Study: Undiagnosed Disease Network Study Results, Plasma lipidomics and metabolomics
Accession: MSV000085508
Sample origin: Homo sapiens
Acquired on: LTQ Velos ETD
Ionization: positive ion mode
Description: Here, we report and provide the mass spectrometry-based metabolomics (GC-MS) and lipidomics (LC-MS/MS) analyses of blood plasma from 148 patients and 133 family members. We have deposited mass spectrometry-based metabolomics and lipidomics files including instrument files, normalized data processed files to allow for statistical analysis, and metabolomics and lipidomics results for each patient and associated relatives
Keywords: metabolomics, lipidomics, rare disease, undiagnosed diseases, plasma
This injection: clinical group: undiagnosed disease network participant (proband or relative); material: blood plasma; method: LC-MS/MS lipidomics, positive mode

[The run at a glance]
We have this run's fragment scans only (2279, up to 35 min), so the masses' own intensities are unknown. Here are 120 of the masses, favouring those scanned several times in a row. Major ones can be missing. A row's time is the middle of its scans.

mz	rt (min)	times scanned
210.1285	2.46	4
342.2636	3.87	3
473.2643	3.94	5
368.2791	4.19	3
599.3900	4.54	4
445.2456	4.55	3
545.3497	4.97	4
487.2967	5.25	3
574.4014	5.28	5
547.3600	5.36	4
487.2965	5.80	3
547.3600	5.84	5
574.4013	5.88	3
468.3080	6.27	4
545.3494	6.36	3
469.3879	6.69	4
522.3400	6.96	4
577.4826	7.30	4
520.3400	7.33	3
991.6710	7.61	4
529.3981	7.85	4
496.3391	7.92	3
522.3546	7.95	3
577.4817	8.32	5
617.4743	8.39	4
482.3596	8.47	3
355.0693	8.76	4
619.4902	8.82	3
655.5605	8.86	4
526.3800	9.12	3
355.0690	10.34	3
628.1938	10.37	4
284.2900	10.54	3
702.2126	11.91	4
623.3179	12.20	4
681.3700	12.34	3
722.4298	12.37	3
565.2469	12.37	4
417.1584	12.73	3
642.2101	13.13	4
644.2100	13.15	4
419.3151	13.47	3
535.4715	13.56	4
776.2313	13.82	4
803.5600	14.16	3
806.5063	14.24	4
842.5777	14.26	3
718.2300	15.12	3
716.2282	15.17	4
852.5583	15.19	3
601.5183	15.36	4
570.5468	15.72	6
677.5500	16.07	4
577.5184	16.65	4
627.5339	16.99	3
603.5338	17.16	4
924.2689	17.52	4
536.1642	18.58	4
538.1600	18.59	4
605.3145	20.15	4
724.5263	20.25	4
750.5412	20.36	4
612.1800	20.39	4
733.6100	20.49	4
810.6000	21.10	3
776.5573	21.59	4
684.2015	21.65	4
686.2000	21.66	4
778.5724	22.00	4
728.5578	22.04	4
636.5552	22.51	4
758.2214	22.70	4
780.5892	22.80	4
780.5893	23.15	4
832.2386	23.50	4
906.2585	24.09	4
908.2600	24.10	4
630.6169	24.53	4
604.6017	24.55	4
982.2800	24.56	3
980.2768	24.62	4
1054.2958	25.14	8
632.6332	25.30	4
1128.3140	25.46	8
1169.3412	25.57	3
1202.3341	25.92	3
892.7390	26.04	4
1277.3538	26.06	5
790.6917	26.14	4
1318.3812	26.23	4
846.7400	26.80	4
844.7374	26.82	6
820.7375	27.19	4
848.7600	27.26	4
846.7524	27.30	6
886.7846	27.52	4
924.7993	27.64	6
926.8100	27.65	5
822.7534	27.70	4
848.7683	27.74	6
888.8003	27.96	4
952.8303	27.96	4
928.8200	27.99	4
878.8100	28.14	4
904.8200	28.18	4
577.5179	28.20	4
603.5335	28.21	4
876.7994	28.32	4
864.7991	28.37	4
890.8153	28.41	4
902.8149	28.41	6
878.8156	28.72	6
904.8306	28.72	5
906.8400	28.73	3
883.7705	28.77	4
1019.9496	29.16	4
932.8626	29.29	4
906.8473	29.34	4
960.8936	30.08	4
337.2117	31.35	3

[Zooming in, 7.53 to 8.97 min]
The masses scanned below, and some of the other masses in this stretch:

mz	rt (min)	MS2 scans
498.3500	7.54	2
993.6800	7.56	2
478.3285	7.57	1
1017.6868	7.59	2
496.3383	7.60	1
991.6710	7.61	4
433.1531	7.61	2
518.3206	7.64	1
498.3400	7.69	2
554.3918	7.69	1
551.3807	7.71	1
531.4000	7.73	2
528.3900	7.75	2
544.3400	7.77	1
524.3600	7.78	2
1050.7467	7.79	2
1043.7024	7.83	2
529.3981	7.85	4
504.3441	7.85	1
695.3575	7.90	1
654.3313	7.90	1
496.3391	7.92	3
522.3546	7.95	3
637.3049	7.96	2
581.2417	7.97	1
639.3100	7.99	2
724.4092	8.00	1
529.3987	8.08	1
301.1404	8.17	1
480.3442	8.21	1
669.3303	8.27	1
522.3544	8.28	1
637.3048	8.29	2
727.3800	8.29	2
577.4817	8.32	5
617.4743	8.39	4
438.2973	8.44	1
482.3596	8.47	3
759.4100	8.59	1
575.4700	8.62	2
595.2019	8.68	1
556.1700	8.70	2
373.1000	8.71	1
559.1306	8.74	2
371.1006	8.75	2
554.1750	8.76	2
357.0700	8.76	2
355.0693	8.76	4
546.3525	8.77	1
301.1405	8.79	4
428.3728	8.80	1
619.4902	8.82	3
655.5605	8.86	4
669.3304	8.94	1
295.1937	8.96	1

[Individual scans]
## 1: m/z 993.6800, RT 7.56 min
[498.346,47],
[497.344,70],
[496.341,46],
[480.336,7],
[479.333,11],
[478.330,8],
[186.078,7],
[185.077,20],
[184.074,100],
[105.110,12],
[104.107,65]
Tentative composition C48H101N2O14P2+. The selected precursor is its M+2 isotope peak.

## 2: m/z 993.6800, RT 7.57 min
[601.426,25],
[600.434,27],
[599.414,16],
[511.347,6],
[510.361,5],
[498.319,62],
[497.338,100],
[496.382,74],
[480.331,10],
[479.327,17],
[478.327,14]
Tentative composition C48H101N2O14P2+. The selected precursor is its M+2 isotope peak.

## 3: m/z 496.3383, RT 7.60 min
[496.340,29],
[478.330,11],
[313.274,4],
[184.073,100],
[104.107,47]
Fragments are those of a lysophosphatidylcholine. Mass fits LPC 16:0, C24H50NO7P, as [M+H]+.
Peak assignments:
  496.340 C24H51NO7P+ (precursor)
  478.330 C24H49NO6P+ loss of H2O
  313.274 C19H37O3+ loss of C5H14NO4P
  184.073 C5H15NO4P+
  104.107 C5H14NO+

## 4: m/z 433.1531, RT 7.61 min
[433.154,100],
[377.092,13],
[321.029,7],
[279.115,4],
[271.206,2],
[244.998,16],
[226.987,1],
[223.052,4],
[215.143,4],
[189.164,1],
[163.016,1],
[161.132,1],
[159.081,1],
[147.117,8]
Mass differences fit C4H8 to 377.092. By mass alone: 161.132 C12H17+, 147.117 C11H15+. Ranked ion formulas (unconfirmed): C19H31O7P2+ 0.43; C24H27NaO4P+ 0.13.

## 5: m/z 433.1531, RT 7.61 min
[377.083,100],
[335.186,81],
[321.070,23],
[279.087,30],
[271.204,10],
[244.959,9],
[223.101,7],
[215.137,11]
Ranked ion formulas (unconfirmed): C20H25N4O5S+ 0.25.

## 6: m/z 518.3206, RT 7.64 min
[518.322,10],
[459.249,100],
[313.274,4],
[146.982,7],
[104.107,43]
Appears at about the same time as scan 3, and the two masses fit one molecule, C24H50NO7P, as [M+H]+ there and [M+Na]+ here. Likely the lipid LPC 16:0 (C24H50NO7P, [M+Na]+).
Peak assignments:
  518.322 C24H50NNaO7P+ (precursor)
  459.249 C21H41NaO7P+ loss of C3H9N
  313.274 C19H37O3+
  146.982 C2H5NaO4P+
  104.107 C5H14NO+

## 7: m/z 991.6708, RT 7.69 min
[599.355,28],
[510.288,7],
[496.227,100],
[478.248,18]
Appears at about the same time as scan 3, and the two masses fit one molecule, C24H50NO7P, as [M+H]+ there and [2M+H]+ here. The ion is then C48H101N2O14P2+.

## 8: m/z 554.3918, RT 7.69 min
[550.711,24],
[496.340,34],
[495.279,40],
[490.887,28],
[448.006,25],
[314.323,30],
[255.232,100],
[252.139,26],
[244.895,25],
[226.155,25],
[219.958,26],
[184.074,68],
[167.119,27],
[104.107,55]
Tentative composition C26H57N3O7P+. A better scan would help confirm this.
Peak assignments:
  496.340 C24H51NO7P+ loss of C2H6N2
  255.232 C16H31O2+
  252.139 C17H18NO+
  226.155 C11H20N3O2+
  184.074 C5H15NO4P+
  104.107 C5H14NO+

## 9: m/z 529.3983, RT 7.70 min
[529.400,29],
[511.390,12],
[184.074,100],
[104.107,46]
Mass differences fit H2O to 511.390. Ranked ion formulas (unconfirmed): C32H53N2O4+ 0.78; C25H58N2O7P+ 0.08. The first would be C32H52N2O4 as [M+H]+. Assuming C32H53N2O4+: assigned ions: 511.390 C32H51N2O3+, 104.107 C5H14NO+.

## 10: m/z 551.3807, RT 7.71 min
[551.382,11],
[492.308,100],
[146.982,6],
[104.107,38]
Mass differences fit C3H9N to 492.308. By mass alone: 104.107 C5H14NO+. Possible markers: 104.107 (choline).

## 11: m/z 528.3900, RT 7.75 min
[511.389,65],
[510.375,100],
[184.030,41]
Tentative composition C29H54NO7+. A better scan would help confirm this.

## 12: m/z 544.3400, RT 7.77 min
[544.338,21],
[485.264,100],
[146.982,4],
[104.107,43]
Tentative composition C28H51NO7P+.

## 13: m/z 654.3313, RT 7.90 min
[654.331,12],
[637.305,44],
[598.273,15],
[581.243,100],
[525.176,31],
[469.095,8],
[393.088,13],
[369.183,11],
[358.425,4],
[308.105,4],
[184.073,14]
Tentative composition C33H54NO8P2+.
Ranked candidates for C33H50O8P2 [M+NH4]+:
  CC(C)(C)c1ccc(OP2(=O)OCC3(CO2)COP(=O)(Oc2ccc(C(C)(C)C)cc2C(C)(C)C)OC3)c(C(C)(C)C)c1 (33%)
  none of these (67%)
Peak assignments:
  654.331 C33H54NO8P2+ (precursor)
  637.305 C33H51O8P2+ loss of NH3
  581.243 C29H43O8P2+ loss of C4H11N
  393.088 C15H23O8P2+
  369.183 C19H30O5P+
  308.105 C15H19NO4P+
  184.073 C5H15NO4P+

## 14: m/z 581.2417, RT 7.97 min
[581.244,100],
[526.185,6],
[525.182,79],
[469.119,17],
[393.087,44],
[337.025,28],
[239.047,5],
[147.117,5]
Mass differences fit C4H8 to 525.182. By mass alone: 147.117 C11H15+.

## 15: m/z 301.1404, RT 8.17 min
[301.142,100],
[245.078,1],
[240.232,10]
Ion formula C16H22NaO4+; adduct and structure open. This ion alone may not settle the call.

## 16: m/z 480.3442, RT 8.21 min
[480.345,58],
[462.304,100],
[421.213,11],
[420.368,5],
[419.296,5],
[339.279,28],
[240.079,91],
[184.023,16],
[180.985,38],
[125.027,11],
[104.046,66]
Tentative composition C24H51NO6P+. A better scan would help confirm this.

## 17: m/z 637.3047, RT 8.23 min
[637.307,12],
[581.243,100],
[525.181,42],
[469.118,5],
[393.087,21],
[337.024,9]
Tentative composition C33H51O8P2+. This ion alone may not settle the call.
Peak assignments:
  637.307 C33H51O8P2+ (precursor)
  581.243 C29H43O8P2+ loss of C4H8
  525.181 C25H35O8P2+ loss of C8H16
  469.118 C21H27O8P2+ loss of C12H24
  393.087 C15H23O8P2+
  337.024 C11H15O8P2+

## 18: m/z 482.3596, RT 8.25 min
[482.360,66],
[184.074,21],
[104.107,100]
Likely the lipid LPC O-16:0 (C24H52NO6P, [M+H]+).
Peak assignments:
  482.360 C24H53NO6P+ (precursor)
  184.074 C5H15NO4P+
  104.107 C5H14NO+

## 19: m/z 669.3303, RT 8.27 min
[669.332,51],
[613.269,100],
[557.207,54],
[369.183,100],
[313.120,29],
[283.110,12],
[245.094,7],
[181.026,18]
Mass differences fit C4H8 to 613.269. Ranked ion formulas (unconfirmed): C34H55O9P2+ 0.19.

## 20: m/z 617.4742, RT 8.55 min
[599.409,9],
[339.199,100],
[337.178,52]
Tentative composition C36H66NaO6+. A better scan would help confirm this.

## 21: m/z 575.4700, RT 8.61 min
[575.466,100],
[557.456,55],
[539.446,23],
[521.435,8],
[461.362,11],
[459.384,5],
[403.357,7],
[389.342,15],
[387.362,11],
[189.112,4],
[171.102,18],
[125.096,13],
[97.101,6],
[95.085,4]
By mass alone: 171.102 C9H15O3+, 125.096 C8H13O+, 97.101 C7H13+, 95.085 C7H11+.

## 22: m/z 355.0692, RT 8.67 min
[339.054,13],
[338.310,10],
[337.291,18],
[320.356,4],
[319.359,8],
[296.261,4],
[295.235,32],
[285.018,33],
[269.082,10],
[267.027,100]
Reads as siloxane background ion. A better scan would help confirm this.

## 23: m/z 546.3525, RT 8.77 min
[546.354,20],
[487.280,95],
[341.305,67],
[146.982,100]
Likely the lipid LPC 18:0 (C26H54NO7P, [M+Na]+).
Peak assignments:
  546.354 C26H54NNaO7P+ (precursor)
  487.280 C23H45NaO7P+ loss of C3H9N
  341.305 C21H41O3+
  146.982 C2H5NaO4P+

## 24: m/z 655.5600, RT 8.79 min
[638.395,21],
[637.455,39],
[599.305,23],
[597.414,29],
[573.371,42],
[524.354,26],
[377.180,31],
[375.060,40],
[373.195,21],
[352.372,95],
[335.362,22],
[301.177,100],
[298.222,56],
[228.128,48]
Tentative composition C38H75N2O6+. A better scan would help confirm this.

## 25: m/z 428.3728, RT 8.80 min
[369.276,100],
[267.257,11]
Tentative composition C25H50NO4+. Some main peaks are unassigned, so the spectrum may be mixed.

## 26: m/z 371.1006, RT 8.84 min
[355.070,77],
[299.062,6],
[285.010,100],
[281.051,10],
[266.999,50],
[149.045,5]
Reads as siloxane background ion. A better scan would help confirm this.

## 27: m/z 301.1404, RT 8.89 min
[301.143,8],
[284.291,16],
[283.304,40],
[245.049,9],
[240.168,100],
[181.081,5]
Tentative composition C16H22NaO4+. A better scan would help confirm this. Some main peaks are unassigned, so the spectrum may be mixed.

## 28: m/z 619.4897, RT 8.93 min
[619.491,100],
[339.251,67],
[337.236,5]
Tentative composition C36H68NaO6+. A better scan would help confirm this.
Peak assignments:
  619.491 C36H68NaO6+ (precursor)
  339.251 C18H36NaO4+
  337.236 C18H34NaO4+

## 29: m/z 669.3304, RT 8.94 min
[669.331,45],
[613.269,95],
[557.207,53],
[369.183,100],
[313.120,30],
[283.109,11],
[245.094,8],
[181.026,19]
Mass differences fit C4H8 to 613.269. Ranked ion formulas (unconfirmed): C41H46N2NaO5+ 0.13.

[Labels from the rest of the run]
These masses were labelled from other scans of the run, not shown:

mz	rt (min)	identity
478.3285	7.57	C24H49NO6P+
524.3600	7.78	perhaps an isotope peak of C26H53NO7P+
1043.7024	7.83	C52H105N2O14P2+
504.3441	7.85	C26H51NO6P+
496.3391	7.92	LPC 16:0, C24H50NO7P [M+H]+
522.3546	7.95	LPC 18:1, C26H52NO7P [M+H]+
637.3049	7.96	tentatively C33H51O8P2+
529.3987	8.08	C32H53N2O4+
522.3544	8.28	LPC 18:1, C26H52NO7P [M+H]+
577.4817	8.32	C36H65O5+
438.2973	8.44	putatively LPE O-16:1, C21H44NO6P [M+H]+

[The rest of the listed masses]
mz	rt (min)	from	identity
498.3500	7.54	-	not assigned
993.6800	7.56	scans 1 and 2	perhaps an isotope peak of C48H101N2O14P2+
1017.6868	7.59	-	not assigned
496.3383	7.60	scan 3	LPC 16:0, C24H50NO7P [M+H]+
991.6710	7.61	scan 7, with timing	probably [2M+H]+ of the molecule that gives 496.3383 (LPC 16:0)
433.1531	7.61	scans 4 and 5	not assigned
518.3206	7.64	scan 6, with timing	probably [M+Na]+ of the molecule that gives 496.3383 (LPC 16:0)
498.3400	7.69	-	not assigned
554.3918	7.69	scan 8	tentatively C26H57N3O7P+
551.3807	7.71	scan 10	not assigned
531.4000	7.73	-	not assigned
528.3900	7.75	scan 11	tentatively C29H54NO7+
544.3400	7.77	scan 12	tentatively C28H51NO7P+
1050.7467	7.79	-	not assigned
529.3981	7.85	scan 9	not assigned
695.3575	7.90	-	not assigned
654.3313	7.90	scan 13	tentatively C33H54NO8P2+
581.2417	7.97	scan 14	not assigned
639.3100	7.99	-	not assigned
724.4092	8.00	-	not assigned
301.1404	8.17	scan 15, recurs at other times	probably C16H22NaO4+ (perhaps background, or a peak's tail)
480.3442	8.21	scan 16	tentatively C24H51NO6P+
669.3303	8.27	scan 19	not assigned
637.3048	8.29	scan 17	tentatively C33H51O8P2+
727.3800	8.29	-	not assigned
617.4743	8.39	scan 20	tentatively C36H66NaO6+
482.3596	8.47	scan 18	likely LPC O-16:0, C24H52NO6P [M+H]+
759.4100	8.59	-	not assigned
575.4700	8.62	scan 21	not assigned
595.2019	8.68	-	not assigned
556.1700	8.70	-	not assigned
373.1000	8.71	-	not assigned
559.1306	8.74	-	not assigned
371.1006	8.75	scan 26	probably a siloxane background ion
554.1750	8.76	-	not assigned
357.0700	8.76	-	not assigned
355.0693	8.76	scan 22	probably a siloxane background ion
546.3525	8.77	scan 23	likely LPC 18:0, C26H54NO7P [M+Na]+
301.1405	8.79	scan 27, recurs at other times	tentatively C16H22NaO4+ (the spectrum may be mixed) (perhaps background, or a peak's tail)
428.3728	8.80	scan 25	tentatively C25H50NO4+ (the spectrum may be mixed)
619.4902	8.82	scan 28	tentatively C36H68NaO6+
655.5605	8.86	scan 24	tentatively C38H75N2O6+
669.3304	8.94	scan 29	not assigned
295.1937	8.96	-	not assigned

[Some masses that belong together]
- At 7.60 min, 3 masses probably come from one molecule, LPC 16:0 (C24H50NO7P): 496.3383 [M+H]+, 518.3206 [M+Na]+ and 991.6710 [2M+H]+.